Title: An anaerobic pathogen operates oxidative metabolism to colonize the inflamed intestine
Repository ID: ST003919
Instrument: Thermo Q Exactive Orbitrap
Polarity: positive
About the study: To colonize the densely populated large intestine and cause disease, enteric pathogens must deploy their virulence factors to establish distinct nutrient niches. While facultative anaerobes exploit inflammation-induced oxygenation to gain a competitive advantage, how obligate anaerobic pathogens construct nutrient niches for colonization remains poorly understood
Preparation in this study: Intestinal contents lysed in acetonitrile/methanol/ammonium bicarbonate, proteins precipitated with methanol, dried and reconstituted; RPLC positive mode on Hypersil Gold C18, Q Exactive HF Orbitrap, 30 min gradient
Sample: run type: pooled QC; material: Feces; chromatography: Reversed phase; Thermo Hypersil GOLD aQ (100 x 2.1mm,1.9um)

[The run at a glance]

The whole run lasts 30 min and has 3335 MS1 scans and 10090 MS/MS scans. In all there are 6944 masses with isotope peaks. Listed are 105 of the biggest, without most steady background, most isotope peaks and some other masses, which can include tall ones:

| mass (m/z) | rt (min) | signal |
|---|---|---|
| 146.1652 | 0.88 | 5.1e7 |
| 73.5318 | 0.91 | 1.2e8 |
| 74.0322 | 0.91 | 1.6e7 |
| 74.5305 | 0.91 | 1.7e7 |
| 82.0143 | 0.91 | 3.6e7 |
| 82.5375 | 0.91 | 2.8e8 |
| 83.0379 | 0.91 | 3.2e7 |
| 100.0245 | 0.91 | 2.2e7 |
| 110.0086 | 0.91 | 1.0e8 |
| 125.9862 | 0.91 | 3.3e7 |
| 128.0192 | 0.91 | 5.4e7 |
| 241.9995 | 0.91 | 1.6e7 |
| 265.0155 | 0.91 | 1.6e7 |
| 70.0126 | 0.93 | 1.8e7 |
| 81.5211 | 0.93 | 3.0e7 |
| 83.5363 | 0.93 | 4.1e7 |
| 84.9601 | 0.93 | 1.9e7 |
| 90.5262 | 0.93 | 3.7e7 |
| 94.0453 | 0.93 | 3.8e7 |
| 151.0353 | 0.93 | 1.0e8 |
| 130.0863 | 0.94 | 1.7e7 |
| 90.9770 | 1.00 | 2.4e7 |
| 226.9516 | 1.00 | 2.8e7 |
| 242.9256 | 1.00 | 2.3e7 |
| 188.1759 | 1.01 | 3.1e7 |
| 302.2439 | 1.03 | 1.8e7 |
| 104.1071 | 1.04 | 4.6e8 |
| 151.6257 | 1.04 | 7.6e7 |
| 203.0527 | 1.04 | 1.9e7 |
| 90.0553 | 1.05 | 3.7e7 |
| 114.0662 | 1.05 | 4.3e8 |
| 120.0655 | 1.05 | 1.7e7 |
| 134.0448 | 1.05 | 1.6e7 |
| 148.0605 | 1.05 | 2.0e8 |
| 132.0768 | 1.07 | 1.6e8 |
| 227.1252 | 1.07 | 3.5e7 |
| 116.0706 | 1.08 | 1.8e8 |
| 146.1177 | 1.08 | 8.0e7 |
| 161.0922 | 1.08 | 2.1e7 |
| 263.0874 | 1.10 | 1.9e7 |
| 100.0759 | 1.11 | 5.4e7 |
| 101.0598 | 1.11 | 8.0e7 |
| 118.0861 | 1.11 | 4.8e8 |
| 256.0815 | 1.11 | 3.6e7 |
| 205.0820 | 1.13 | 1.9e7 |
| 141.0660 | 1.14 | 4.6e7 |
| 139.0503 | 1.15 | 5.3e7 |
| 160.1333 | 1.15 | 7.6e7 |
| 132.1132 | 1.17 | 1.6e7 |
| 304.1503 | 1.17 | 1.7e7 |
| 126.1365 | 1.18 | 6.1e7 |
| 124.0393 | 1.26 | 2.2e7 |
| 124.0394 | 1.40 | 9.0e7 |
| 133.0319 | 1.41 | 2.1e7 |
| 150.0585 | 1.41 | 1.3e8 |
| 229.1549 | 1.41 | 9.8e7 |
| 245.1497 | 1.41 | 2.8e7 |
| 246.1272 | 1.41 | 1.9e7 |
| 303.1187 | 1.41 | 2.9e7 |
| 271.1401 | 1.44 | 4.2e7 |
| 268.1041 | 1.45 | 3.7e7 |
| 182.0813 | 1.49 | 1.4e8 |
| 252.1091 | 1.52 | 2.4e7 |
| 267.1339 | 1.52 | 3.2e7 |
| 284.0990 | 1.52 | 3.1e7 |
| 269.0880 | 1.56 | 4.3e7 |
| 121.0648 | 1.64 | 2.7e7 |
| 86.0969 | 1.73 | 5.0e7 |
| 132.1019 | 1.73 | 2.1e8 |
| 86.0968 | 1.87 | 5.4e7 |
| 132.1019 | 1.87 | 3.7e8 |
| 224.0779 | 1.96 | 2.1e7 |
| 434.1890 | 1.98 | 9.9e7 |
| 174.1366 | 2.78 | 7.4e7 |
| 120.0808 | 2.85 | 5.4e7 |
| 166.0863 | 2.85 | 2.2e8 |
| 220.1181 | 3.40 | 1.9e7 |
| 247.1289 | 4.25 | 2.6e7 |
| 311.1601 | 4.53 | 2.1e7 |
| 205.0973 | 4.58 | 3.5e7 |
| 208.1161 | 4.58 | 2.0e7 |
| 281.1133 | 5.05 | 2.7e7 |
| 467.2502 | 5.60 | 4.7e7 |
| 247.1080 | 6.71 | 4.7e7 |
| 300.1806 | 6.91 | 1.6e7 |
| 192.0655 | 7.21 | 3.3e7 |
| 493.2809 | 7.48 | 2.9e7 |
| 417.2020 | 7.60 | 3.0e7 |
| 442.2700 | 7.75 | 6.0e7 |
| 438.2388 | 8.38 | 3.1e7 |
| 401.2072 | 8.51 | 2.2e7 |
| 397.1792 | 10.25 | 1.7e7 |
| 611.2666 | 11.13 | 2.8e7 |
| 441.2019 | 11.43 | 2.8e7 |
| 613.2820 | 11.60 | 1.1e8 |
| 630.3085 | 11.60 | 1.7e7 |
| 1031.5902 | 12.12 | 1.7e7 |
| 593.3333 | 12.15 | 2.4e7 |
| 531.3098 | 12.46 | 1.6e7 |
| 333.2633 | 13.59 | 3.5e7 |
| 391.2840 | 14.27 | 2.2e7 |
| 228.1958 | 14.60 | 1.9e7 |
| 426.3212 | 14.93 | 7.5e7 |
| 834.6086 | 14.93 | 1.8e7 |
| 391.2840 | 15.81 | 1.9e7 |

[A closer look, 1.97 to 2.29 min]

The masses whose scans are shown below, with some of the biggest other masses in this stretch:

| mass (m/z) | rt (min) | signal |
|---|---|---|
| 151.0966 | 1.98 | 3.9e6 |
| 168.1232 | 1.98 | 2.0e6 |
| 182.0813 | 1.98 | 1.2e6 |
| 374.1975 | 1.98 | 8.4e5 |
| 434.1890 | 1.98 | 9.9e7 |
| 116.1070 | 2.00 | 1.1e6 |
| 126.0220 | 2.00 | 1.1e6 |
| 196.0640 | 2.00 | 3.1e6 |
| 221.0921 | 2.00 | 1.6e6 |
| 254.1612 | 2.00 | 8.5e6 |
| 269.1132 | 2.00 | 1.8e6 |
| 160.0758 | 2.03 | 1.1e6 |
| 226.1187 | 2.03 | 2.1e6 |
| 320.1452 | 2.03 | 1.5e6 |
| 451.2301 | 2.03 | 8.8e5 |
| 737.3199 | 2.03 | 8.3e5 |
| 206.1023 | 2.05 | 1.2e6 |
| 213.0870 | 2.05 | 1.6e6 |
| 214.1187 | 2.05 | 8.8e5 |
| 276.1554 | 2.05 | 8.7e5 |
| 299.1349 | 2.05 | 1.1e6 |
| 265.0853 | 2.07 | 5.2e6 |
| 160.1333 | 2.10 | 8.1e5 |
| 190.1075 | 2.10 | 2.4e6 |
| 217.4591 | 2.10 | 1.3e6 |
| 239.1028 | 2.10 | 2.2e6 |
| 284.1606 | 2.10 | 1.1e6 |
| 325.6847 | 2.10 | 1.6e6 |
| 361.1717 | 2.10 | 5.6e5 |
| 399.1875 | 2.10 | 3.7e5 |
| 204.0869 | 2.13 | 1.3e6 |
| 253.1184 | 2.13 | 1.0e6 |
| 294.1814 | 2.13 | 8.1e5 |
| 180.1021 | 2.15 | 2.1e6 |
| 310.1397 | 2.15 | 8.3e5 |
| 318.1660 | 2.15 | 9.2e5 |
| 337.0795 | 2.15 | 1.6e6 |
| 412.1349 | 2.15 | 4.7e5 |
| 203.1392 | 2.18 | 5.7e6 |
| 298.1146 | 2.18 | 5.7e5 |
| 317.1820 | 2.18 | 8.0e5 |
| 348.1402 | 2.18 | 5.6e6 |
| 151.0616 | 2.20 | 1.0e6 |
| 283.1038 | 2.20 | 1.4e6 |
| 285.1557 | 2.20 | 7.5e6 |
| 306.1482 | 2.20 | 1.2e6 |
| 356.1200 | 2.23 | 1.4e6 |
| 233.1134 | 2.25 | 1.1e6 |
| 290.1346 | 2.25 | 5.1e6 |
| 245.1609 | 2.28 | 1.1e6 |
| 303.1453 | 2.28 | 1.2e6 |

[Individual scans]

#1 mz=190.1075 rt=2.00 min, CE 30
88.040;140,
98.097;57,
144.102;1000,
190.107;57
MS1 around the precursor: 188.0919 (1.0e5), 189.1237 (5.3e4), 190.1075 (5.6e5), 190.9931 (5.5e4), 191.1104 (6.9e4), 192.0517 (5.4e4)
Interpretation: Assigned product ions: 144.102 C7H14NO2+, 98.097 C6H12N+, 88.040 C3H6NO2+. The ion is C8H16NO4+. Likely class: Carboxylic acids and derivatives.

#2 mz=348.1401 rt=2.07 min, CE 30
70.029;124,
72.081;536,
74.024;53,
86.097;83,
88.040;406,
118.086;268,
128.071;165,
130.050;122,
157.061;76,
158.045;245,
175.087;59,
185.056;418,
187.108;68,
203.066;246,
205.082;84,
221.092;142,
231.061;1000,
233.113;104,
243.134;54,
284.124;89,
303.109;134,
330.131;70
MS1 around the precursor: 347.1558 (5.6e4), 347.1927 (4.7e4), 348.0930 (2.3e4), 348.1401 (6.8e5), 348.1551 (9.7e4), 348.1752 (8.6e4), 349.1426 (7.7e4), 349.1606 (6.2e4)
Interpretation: Assigned product ions: 231.061 C8H11N2O6+, 72.081 C4H10N+. Tentatively Asp-Asp-Val, CC(C)C(NC(=O)C(CC(=O)O)NC(=O)C(N)CC(=O)O)C(=O)O or a related isomer (C13H21N3O8, [M+H]+).
Candidates for C13H21N3O8 [M+H]+, with the chance of each:
Asp-Asp-Val, CC(C)C(NC(=O)C(CC(=O)O)NC(=O)C(N)CC(=O)O)C(=O)O 42%
not listed 58%

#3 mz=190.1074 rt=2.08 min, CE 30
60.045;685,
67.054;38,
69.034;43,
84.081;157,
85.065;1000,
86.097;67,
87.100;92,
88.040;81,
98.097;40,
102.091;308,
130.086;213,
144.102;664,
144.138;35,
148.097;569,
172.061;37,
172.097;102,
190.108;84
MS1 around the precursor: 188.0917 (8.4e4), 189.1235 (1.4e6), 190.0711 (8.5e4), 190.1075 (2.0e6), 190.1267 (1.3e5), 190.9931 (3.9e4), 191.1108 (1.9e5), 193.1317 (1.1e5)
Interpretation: Fragment formulas: 148.097 C6H14NO3+, 144.102 C7H14NO2+, 130.086 C6H12NO2+, 102.091 C5H12NO+, 85.065 C5H9O+, 60.045 C2H6NO+. The ion is C8H16NO4+. Likely class: Carboxylic acids and derivatives.

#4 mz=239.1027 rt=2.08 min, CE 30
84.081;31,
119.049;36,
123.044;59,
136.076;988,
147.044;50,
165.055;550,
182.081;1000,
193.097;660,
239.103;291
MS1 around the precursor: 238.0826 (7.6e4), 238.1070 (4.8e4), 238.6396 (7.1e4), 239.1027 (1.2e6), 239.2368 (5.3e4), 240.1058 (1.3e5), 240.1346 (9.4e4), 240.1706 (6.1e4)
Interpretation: Assigned product ions: 193.097 C10H13N2O2+, 182.081 C9H12NO3+, 165.055 C9H9O3+, 147.044 C9H7O2+, 136.076 C8H10NO+, 123.044 C7H7O2+. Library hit: Gly-Tyr; C11H14N2O4; [M+H]+; NCC(O)=NC(Cc1ccc(O)cc1)C(=O)O. A positional isomer or stereoisomer could give the same spectrum. (Organic acids and derivatives / Carboxylic acids and derivatives)

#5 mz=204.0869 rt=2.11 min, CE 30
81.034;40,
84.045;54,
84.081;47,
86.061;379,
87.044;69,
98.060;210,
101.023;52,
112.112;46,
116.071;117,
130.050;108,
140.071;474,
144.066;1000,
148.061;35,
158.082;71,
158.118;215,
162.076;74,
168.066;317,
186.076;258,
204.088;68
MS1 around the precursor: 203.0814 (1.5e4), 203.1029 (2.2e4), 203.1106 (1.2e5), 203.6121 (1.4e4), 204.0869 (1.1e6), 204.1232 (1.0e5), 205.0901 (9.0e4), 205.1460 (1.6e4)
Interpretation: Assigned product ions: 144.066 C6H10NO3+, 140.071 C7H10NO2+. The ion is C8H14NO5+. Likely class: Carboxylic acids and derivatives.

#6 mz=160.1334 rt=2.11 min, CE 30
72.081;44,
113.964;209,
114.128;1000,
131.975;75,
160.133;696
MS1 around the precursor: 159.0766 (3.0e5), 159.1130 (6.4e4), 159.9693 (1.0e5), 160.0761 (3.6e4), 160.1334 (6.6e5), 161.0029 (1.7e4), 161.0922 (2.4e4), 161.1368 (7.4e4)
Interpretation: Fragment formulas: 114.128 C7H16N+, 72.081 C4H10N+. The ion is C8H18NO2+. Likely class: Carboxylic acids and derivatives.

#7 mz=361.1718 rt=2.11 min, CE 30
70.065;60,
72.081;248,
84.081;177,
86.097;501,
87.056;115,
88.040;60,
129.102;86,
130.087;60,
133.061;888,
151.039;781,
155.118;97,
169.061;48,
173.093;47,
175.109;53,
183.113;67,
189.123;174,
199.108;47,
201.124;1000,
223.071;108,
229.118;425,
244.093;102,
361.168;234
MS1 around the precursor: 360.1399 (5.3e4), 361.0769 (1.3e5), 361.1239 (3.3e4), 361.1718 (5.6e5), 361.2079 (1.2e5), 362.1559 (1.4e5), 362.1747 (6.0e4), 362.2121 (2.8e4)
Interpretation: Ion C14H25N4O7+, likely [M+H]+ of C14H24N4O7; structure open.

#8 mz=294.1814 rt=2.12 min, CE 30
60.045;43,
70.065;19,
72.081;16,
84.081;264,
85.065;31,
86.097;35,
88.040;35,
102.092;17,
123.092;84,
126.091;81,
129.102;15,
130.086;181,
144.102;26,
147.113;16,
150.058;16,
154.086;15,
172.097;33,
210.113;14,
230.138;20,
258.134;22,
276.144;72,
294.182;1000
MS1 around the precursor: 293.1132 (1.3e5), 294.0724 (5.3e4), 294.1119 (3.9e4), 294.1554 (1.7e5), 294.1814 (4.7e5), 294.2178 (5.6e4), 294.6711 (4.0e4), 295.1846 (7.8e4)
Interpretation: Fragment formulas: 130.086 C6H12NO2+, 126.091 C7H12NO+, 123.092 C7H11N2+, 84.081 C5H10N+. Tentative composition C15H24N3O3+. Likely class: Carboxylic acids and derivatives.
Candidates for C15H24N3O3 [M]+, with the chance of each:
CC(=O)NC(CCCC[n+]1ccc(N(C)C)cc1)C(=O)O (in silico) 14%
not listed 86%

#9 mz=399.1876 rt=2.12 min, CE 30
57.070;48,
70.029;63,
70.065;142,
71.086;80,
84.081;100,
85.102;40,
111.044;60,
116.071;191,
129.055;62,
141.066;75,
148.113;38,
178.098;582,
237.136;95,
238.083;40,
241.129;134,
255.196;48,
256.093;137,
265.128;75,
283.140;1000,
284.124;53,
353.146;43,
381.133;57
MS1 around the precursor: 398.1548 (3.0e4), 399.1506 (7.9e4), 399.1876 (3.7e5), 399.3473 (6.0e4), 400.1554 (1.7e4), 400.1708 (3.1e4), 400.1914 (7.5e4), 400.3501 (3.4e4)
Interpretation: Peaks explained: 283.140 C12H19N4O4+, 178.098 C9H12N3O+, 116.071 C5H10NO2+. Ion C17H27N4O7+, likely [M+H]+ of C17H26N4O7; structure open. Likely class: Pyrimidine nucleosides.

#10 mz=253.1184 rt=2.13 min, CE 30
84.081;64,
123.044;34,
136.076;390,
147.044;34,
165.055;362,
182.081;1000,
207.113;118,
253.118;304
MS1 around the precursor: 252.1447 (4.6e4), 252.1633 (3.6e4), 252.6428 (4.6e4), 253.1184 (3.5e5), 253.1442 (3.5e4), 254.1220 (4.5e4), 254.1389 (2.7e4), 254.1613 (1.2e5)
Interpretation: Fragment formulas: 182.081 C9H12NO3+, 136.076 C8H10NO+. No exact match. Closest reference: Gly-Tyr, NCC(O)=NC(Cc1ccc(O)cc1)C(=O)O ([M+H]+ 239.1026), shifted by +14.0157 (+CH2). 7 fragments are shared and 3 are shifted. Ion C12H17N2O4+, neutral C12H16N2O4. Reads as one more CH2 (methylated form or homolog). Treat the relationship as a lead only.

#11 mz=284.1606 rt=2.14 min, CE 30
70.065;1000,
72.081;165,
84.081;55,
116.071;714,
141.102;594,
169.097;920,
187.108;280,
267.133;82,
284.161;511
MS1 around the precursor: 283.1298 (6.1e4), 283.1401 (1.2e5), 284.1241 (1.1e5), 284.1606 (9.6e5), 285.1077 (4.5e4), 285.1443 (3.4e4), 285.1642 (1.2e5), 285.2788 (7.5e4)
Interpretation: Assigned product ions: 169.097 C8H13N2O2+, 141.102 C7H13N2O+, 116.071 C5H10NO2+, 70.065 C4H8N+. Likely Pro-Ala-Pro, CC(NC(=O)C1CCCN1)C(=O)N1CCCC1C(=O)O or a close isomer (C13H21N3O4, [M+H]+).

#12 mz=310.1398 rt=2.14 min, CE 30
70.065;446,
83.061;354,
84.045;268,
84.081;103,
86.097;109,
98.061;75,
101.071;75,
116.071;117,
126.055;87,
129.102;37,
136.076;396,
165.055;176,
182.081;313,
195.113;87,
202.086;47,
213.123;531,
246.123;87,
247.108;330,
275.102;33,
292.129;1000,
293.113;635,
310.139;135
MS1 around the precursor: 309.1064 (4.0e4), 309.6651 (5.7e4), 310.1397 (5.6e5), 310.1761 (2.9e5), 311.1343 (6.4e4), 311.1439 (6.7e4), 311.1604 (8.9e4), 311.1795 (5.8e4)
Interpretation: Neutral losses: NH3 to 293.113, H2O to 292.129. Fragment formulas: 293.113 C14H17N2O5+, 292.129 C14H18N3O4+, 213.123 C10H17N2O3+, 70.065 C4H8N+. Tentatively Gln-Tyr, NC(=O)CCC(N)C(=O)NC(Cc1ccc(O)cc1)C(=O)O or a related isomer (C14H19N3O5, [M+H]+). Likely class: Carboxylic acids and derivatives.

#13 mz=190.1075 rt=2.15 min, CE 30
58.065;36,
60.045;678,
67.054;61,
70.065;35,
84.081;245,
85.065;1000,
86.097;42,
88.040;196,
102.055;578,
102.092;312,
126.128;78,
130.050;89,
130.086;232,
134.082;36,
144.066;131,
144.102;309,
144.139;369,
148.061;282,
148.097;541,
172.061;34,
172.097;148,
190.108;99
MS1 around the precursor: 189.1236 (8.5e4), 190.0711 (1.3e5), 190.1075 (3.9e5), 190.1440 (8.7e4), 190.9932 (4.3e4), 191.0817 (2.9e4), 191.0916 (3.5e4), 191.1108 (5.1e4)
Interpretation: Assigned product ions: 148.097 C6H14NO3+, 144.102 C7H14NO2+, 102.092 C5H12NO+, 102.055 C4H8NO2+, 85.065 C5H9O+, 60.045 C2H6NO+. The ion is C8H16NO4+. Likely class: Carboxylic acids and derivatives.

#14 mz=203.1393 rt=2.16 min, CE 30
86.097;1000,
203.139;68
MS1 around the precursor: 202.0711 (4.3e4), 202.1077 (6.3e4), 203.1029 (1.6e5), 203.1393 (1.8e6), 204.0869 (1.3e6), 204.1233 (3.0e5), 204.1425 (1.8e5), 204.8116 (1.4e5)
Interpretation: The ion is C9H19N2O3+. Likely class: Carboxylic acids and derivatives.
Candidates for C9H18N2O3 [M+H]+, with the chance of each:
Leu-ala, CC(C)CC(N)C(=O)NC(C)C(=O)O 14%
Ala-Leu, CC(C)CC(NC(=O)C(C)N)C(=O)O 7%
Ala-Ile, CCC(C)C(NC(=O)C(C)N)C(=O)O 5%
not listed 74%

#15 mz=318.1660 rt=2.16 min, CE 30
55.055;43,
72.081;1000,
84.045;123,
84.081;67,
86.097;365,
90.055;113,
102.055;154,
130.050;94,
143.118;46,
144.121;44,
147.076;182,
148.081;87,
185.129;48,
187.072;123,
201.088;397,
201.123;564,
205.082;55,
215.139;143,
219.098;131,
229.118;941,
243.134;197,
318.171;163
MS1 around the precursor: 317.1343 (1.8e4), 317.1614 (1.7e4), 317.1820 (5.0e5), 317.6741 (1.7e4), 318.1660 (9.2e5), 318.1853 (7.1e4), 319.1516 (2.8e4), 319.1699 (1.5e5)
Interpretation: Assigned ions: 229.118 C10H17N2O4+, 201.123 C9H17N2O3+, 201.088 C8H13N2O4+, 72.081 C4H10N+. Ion C13H24N3O6+, likely [M+H]+ of C13H23N3O6; structure open.
Candidates for C13H23N3O6 [M+H]+, with the chance of each:
Val-Glu-Ala, CC(NC(=O)C(CCC(=O)O)NC(=O)C(N)C(C)C)C(=O)O 45%
Val-Ala-Glu, CC(NC(=O)C(N)C(C)C)C(=O)NC(CCC(=O)O)C(=O)O 7%
not listed 48%

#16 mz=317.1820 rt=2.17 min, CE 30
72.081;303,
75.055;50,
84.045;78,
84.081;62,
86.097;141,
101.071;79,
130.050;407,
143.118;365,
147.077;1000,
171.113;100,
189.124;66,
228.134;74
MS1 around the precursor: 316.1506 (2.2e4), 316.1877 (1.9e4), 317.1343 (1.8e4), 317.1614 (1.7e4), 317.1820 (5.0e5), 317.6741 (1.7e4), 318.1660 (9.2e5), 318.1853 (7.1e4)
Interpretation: Peaks explained: 147.077 C5H11N2O3+, 130.050 C5H8NO3+. Ion C13H25N4O5+, likely [M+H]+ of C13H24N4O5; structure open.
Candidates for C13H24N4O5 [M+H]+, with the chance of each:
Gly-Leu-Gln, CC(C)CC(NC(=O)CN)C(=O)NC(CCC(N)=O)C(=O)O 17%
Gly-Ile-Gln, CCC(C)C(NC(=O)CN)C(=O)NC(CCC(N)=O)C(=O)O 12%
not listed 71%

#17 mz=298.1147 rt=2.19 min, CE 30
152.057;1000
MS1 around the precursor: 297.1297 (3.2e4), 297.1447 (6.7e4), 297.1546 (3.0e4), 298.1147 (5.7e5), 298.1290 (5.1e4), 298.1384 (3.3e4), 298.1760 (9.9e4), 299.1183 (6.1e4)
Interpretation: The ion is C11H16N5O5+.

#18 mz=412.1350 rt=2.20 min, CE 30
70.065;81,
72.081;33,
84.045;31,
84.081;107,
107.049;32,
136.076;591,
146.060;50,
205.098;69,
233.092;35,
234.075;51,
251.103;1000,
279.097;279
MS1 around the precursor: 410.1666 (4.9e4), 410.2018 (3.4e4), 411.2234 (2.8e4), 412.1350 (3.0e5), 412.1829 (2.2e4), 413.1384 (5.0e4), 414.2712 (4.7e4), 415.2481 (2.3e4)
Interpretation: Assigned product ions: 279.097 C13H15N2O5+, 251.103 C12H15N2O4+, 205.098 C11H13N2O2+, 136.076 C8H10NO+, 84.081 C5H10N+, 70.065 C4H8N+. Ion C17H22N3O9+, likely [M+H]+ of C17H21N3O9; structure open. Likely class: Polypeptides.
Candidates for C17H21N3O9 [M+H]+, with the chance of each:
Asp-Tyr-Asp, NC(CC(=O)O)C(=O)NC(Cc1ccc(O)cc1)C(=O)NC(CC(=O)O)C(=O)O 48%
not listed 52%

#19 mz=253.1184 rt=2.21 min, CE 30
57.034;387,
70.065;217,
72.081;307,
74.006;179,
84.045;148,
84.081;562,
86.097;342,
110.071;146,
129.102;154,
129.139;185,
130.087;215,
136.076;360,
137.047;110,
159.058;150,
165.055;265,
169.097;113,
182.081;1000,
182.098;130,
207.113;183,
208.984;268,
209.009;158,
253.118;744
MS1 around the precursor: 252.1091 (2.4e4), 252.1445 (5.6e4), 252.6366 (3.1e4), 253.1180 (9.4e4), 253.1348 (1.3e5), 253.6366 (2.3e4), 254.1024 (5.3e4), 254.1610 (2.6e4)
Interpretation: Peaks explained: 182.081 C9H12NO3+, 136.076 C8H10NO+, 84.081 C5H10N+, 57.034 C3H5O+. Ion C12H17N2O4+, likely [M+H]+ of C12H16N2O4; structure open.
Candidates for C12H16N2O4 [M+H]+, with the chance of each:
CC(N)C(=O)NC(Cc1ccc(O)cc1)C(=O)O 44%
CNCC(=O)NC(Cc1ccc(O)cc1)C(=O)O 19%
H-Beta-Ala-Tyr-OH, NCCC(=O)NC(Cc1ccc(O)cc1)C(=O)O 7%
not listed 30%

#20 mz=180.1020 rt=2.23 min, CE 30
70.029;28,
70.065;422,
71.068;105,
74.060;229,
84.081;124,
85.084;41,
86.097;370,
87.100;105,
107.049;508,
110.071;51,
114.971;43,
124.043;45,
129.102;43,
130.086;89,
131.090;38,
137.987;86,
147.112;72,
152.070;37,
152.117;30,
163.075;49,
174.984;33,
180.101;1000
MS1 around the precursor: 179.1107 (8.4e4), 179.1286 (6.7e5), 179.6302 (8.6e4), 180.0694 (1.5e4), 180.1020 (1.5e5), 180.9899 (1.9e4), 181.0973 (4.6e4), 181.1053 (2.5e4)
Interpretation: Peaks explained: 107.049 C7H7O+, 84.081 C5H10N+, 74.060 C3H8NO+, 70.065 C4H8N+. The ion is C10H14NO2+.

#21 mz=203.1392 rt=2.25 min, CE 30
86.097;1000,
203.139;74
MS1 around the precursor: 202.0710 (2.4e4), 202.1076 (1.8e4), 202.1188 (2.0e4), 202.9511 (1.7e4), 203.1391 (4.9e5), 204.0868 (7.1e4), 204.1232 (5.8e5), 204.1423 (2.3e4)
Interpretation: Ion C9H19N2O3+, likely [M+H]+ of C9H18N2O3; structure open. Likely class: Carboxylic acids and derivatives.
Candidates for C9H18N2O3 [M+H]+, with the chance of each:
Ala-Ile, CCC(C)C(NC(=O)C(C)N)C(=O)O 24%
Ala-Leu, CC(C)CC(NC(=O)C(C)N)C(=O)O 4%
not listed 72%

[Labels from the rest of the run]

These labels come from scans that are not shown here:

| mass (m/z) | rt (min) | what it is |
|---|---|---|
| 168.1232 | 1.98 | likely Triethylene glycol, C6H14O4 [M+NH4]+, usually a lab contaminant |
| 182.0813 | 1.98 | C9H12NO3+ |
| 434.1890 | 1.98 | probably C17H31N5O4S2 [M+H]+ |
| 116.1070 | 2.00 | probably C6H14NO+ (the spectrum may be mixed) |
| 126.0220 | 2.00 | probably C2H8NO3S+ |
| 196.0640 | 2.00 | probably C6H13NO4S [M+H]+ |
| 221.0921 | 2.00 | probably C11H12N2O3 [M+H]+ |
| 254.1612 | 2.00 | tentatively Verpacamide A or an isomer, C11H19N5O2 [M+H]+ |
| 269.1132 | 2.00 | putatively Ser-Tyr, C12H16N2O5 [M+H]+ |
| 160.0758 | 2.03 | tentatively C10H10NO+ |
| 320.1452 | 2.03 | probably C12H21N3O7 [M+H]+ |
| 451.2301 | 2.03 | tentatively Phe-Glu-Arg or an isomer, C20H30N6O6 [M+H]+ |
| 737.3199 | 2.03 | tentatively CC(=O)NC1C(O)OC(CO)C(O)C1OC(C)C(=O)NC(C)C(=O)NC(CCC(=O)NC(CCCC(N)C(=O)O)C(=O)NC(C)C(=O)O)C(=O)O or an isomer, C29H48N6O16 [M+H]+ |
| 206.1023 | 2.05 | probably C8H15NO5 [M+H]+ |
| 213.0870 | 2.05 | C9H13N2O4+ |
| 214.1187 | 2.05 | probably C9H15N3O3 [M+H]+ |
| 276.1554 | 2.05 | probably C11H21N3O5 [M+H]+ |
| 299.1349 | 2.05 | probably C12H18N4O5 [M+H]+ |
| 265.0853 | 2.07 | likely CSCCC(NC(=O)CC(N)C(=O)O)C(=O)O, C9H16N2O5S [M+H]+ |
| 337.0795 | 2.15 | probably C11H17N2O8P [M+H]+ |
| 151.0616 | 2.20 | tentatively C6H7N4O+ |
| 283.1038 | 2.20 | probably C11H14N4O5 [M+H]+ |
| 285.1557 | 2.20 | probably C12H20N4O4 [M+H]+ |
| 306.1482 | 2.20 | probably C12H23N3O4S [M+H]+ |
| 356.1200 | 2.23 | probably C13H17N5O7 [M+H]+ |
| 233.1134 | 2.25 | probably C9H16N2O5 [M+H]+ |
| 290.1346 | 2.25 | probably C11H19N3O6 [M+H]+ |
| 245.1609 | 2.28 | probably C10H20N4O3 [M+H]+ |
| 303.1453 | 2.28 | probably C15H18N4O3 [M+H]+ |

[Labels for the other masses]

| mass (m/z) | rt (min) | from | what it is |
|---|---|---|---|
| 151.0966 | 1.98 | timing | probably [M+H]+ of the molecule that gives 168.1232 (likely Triethylene glycol), usually a lab contaminant |
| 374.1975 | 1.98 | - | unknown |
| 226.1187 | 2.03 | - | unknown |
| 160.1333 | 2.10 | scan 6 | C8H18NO2+ |
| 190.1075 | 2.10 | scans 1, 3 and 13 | C8H16NO4+ |
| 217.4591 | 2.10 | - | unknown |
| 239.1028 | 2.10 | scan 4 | putatively Gly-Tyr, C11H14N2O4 [M+H]+ |
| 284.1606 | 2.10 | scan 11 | likely Pro-Ala-Pro or an isomer, C13H21N3O4 [M+H]+ |
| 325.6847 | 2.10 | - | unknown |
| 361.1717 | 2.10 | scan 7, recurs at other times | probably C14H24N4O7 [M+H]+ (perhaps background, or a peak's tail) |
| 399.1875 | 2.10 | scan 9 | probably C17H26N4O7 [M+H]+ |
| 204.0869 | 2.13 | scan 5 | C8H14NO5+ |
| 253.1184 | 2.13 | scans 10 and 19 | probably C12H16N2O4 [M+H]+ |
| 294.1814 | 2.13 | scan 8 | tentatively C15H24N3O3+ |
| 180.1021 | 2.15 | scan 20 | C10H14NO2+ |
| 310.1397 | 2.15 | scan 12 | tentatively Gln-Tyr or an isomer, C14H19N3O5 [M+H]+ |
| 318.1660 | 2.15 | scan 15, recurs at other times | probably C13H23N3O6 [M+H]+ (perhaps background, or a peak's tail) |
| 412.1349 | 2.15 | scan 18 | probably C17H21N3O9 [M+H]+ |
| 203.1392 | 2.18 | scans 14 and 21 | probably C9H18N2O3 [M+H]+ |
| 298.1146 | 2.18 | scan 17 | C11H16N5O5+ |
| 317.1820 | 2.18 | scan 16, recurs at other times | probably C13H24N4O5 [M+H]+ (perhaps background, or a peak's tail) |
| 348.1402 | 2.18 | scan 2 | tentatively Asp-Asp-Val or an isomer, C13H21N3O8 [M+H]+ |

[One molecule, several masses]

- At 1.98 min, 2 masses probably come from one molecule, likely Triethylene glycol (C6H14O4), usually a lab contaminant: 168.1232 [M+NH4]+ and 151.0966 [M+H]+.